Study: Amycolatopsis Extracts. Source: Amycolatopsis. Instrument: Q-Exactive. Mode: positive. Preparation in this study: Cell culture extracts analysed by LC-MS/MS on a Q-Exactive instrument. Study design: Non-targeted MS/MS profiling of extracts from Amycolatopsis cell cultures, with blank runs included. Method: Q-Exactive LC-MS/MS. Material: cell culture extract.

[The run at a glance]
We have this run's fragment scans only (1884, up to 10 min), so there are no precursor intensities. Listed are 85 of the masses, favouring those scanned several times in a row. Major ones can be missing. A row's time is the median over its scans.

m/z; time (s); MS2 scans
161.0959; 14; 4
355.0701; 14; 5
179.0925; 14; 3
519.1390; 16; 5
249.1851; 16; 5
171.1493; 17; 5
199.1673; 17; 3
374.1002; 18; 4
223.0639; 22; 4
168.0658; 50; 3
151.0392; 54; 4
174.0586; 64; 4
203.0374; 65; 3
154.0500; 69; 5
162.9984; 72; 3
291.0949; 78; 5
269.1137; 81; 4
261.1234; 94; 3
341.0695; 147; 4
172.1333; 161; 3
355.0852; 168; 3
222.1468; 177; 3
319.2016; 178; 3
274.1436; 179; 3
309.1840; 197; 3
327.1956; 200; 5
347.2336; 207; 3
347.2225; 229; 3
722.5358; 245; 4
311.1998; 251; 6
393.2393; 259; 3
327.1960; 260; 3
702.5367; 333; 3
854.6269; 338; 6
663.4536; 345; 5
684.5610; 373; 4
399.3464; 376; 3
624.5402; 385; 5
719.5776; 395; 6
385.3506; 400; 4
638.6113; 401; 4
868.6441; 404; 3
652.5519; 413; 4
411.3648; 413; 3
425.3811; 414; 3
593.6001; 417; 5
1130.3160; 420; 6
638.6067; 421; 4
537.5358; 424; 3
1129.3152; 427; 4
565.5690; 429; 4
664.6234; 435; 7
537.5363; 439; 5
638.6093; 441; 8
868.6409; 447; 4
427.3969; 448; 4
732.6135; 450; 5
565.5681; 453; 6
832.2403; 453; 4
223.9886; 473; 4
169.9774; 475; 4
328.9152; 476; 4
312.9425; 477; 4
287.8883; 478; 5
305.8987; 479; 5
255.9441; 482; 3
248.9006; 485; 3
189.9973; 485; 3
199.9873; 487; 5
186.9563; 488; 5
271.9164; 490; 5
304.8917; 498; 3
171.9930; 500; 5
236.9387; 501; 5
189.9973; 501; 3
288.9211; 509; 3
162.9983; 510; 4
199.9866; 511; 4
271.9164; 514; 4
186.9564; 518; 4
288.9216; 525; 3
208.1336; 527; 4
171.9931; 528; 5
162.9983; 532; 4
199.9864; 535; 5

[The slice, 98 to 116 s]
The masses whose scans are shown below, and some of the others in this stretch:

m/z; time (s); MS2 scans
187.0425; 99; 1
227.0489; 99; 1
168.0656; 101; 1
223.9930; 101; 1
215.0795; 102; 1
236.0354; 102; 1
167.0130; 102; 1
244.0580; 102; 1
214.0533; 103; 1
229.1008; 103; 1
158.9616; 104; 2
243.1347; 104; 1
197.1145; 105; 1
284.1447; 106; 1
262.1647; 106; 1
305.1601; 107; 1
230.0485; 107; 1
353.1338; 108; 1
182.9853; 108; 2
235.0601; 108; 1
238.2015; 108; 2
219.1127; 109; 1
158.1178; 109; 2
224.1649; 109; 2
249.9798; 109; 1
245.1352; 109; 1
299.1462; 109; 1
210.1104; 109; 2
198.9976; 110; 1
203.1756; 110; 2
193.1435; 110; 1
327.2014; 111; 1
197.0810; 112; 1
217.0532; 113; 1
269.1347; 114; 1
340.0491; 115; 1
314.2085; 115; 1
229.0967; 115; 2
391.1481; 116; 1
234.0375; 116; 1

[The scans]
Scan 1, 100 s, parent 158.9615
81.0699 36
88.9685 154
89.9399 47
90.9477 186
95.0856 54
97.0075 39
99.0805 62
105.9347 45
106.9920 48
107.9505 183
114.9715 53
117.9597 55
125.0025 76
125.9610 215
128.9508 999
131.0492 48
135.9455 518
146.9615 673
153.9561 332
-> Likely salt cluster ion. Estimated probability 0.80.

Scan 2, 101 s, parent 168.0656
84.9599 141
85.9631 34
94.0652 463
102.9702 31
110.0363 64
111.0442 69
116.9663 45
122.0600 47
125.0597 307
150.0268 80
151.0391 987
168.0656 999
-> Tentative composition C8H10NO3+. This ion alone may not settle the call. Estimated probability 0.82.
Annotated peaks: 94.0652 C6H8N+ (loss of C2H2O3); 111.0442 C6H7O2+ (loss of C2H3NO); 122.0600 C7H8NO+ (loss of CH2O2); 125.0597 C7H9O2+ (loss of HNCO); 151.0391 C8H7O3+ (loss of NH3); 168.0656 C8H10NO3+ precursor

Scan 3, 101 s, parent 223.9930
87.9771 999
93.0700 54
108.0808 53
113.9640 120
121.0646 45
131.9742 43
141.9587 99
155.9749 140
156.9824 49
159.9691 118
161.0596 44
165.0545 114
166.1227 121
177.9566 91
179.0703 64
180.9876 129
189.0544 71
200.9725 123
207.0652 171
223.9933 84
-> Neutral losses: HNCO to 180.9876.

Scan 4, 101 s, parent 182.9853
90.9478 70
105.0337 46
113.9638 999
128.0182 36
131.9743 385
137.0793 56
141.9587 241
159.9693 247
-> Likely inorganic or metal-containing ion. This scan alone may not settle the call. Estimated probability 0.78.

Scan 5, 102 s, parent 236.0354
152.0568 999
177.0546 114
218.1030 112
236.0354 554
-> Tentative composition C9H11NNaO3S+. This ion alone may not settle the call. Much of the strong signal is not assigned to this ion.

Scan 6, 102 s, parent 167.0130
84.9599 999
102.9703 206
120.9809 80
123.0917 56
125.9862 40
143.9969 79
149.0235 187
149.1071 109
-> Likely inorganic or metal-containing ion. Estimated probability 0.80.

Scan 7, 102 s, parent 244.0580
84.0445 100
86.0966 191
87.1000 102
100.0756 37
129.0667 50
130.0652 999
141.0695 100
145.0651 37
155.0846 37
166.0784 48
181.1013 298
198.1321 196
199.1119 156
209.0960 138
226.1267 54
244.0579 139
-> Small ions: 130.0652 C9H8N+, 86.0966 C5H12N+, 84.0445 C4H6NO+. Commonly read as 130.0652 (indole methylene), 86.0966 (leucine or isoleucine immonium), though other structures fit.

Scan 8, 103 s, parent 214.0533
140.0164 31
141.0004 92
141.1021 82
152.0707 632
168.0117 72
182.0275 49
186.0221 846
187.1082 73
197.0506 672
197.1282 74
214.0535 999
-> Ion C9H12NO3S+, likely [M+H]+ of C9H11NO3S; structure open. Estimated probability 0.81.
Annotated peaks: 141.0004 C6H5O2S+ (loss of C3H7NO); 152.0707 C8H10NO2+ (loss of CH2OS); 168.0117 C7H6NO2S+ (loss of C2H6O); 182.0275 C8H8NO2S+ (loss of CH4O); 186.0221 C7H8NO3S+ (loss of C2H4); 197.0506 C9H11NO2S+•; 214.0535 C9H12NO3S+ precursor
Possible structures for C9H11NO3S [M+H]+ (probability): ethyl 5-acetyl-2-methyl-1,3-thiazole-4-carboxylate, CCOC(=O)c1nc(C)sc1C(C)=O 0.13; none of these 0.87

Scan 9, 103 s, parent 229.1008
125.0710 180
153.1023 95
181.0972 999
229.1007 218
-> Tentatively cyclo(methionylpropyl), CSCCC1NC(=O)C2CCCN2C1=O or a related isomer (C10H16N2O2S, [M+H]+). Estimated probability 0.59.
Annotated peaks: 125.0710 C6H9N2O+; 153.1023 C8H13N2O+ (loss of C2H4OS); 181.0972 C9H13N2O2+ (loss of CH4S); 229.1007 C10H17N2O2S+ precursor

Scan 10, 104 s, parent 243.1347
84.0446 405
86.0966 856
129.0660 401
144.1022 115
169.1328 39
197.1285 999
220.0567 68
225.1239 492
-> Ion C11H19N2O4+, likely [M+H]+ of C11H18N2O4; structure open. Estimated probability 0.84. Class: Carboxylic acids and derivatives.
Annotated peaks: 84.0446 C4H6NO+; 86.0966 C5H12N+; 129.0660 C5H9N2O2+; 144.1022 C7H14NO2+ (loss of C4H5NO2); 197.1285 C10H17N2O2+ (loss of CH2O2); 225.1239 C11H17N2O3+ (loss of H2O)
Possible structures for C11H18N2O4 [M+H]+ (probability): 3-(5-butan-2-yl-3,6-dioxopiperazin-2-yl)propanoic acid, CCC(C)C1NC(=O)C(CCC(=O)O)NC1=O 0.07; PyroglutamylIsoleucine, CCC(C)C(NC(=O)C1CCC(=O)N1)C(=O)O 0.06; Pyroglutamylleucine, CC(C)CC(NC(=O)C1CCC(=O)N1)C(=O)O 0.05; none of these 0.82

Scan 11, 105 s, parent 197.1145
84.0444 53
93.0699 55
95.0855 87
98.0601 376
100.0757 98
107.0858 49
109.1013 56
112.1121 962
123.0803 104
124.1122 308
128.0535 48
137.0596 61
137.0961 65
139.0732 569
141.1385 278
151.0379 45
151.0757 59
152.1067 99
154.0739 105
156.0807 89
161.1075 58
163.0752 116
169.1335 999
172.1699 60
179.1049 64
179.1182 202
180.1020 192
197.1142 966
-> Tentative composition C9H18NaO3+. The call may need more than this one scan.

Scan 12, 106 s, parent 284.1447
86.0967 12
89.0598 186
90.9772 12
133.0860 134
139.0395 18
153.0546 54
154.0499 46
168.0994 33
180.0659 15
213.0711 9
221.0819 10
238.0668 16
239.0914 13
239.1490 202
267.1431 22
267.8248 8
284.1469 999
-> Ion C12H23NNaO5+, likely [M+Na]+ of C12H23NO5; structure open. This ion alone may not settle the call. Estimated probability 0.74.
Annotated peaks: 86.0967 C5H12N+; 89.0598 C4H9O2+; 133.0860 C6H13O3+; 139.0395 C7H7O3+; 153.0546 C8H9O3+; 154.0499 C7H8NO3+; 168.0994 C7H15NNaO2+; 284.1469 C12H23NNaO5+ precursor

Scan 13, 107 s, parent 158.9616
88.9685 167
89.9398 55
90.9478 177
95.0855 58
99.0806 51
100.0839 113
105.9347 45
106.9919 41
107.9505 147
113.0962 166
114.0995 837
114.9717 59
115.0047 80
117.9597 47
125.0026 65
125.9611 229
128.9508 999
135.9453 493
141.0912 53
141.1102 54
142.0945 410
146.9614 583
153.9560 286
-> Likely salt cluster ion. Estimated probability 0.80.

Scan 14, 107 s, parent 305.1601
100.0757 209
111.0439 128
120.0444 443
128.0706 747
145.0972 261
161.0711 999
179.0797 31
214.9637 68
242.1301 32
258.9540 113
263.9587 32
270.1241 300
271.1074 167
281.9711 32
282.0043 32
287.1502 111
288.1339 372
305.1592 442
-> Tentative composition C15H21N4O3+. Estimated probability 0.69.
Annotated peaks: 100.0757 C5H10NO+; 111.0439 C6H7O2+; 120.0444 C7H6NO+; 128.0706 C6H10NO2+; 145.0972 C6H13N2O2+; 161.0711 C9H9N2O+; 270.1241 C15H16N3O2+ (loss of H2O + NH3); 287.1502 C15H19N4O2+ (loss of H2O); 288.1339 C15H18N3O3+ (loss of NH3); 305.1592 C15H21N4O3+ precursor

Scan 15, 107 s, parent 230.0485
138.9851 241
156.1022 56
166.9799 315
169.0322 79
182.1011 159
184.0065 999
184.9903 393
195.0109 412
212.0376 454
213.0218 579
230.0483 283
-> Tentative composition C9H12NO4S+. Estimated probability 0.84.
Annotated peaks: 169.0322 C8H9O2S+ (loss of CH3NO2); 184.0065 C7H6NO3S+ (loss of C2H6O); 184.9903 C7H5O4S+ (loss of C2H7N); 195.0109 C9H7O3S+ (loss of H2O + NH3); 212.0376 C9H10NO3S+ (loss of H2O); 213.0218 C9H9O4S+ (loss of NH3); 230.0483 C9H12NO4S+ precursor

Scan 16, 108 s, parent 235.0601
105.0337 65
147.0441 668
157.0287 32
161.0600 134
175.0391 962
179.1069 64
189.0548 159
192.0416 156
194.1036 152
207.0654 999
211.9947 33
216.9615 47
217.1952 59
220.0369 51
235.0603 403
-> Ion C12H11O5+, likely [M+H]+ of C12H10O5; structure open. Estimated probability 0.92.
Annotated peaks: 105.0337 C7H5O+; 147.0441 C9H7O2+ (loss of C3H4O3); 161.0600 C10H9O2+ (loss of C2H2O3); 175.0391 C10H7O3+ (loss of C2H4O2); 189.0548 C11H9O3+ (loss of CH2O2); 192.0416 C10H8O4+•; 207.0654 C11H11O4+ (loss of CO); 235.0603 C12H11O5+ precursor

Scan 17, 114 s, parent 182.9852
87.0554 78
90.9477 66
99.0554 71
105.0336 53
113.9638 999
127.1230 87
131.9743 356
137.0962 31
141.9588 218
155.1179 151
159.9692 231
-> Likely inorganic or metal-containing ion. Estimated probability 0.80.

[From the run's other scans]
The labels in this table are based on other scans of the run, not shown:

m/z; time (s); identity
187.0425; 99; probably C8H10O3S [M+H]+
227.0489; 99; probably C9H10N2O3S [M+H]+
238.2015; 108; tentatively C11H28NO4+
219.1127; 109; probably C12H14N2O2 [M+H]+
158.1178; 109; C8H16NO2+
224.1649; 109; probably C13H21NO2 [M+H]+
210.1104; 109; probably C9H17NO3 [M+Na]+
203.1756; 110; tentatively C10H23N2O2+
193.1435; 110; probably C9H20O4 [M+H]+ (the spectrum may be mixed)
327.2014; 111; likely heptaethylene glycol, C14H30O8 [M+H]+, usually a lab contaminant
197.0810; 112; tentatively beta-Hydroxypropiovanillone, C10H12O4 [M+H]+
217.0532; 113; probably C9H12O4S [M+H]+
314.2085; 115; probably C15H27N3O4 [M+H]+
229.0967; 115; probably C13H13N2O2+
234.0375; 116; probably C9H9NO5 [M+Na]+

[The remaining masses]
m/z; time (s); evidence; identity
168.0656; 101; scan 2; tentatively C8H10NO3+
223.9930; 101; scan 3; unknown
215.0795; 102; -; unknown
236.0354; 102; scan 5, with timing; probably [M+Na]+ of the molecule that gives 214.0533 (C9H11NO3S)
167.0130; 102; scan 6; probably an inorganic or metal-containing ion
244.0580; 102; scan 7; unknown
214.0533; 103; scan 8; probably C9H11NO3S [M+H]+
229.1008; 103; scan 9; tentatively cyclo(methionylpropyl) or an isomer, C10H16N2O2S [M+H]+
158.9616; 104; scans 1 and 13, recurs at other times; probably a salt cluster ion (perhaps background, or a peak's tail)
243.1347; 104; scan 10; probably C11H18N2O4 [M+H]+
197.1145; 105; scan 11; tentatively C9H18NaO3+
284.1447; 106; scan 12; probably C12H23NO5 [M+Na]+
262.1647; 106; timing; probably [M+H]+ of the molecule that gives 284.1447 (C12H23NO5)
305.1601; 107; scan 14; tentatively C15H21N4O3+
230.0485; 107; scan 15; tentatively C9H12NO4S+
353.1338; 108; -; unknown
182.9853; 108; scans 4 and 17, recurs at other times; probably an inorganic or metal-containing ion (perhaps background, or a peak's tail)
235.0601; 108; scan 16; probably C12H10O5 [M+H]+
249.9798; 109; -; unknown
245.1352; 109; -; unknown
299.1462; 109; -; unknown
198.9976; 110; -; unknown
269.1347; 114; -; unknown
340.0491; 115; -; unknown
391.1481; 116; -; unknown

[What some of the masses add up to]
- At 103 s, 2 masses probably come from one molecule, C9H11NO3S: 214.0533 [M+H]+ and 236.0354 [M+Na]+.
- At 106 s, 2 masses probably come from one molecule, C12H23NO5: 284.1447 [M+Na]+ and 262.1647 [M+H]+.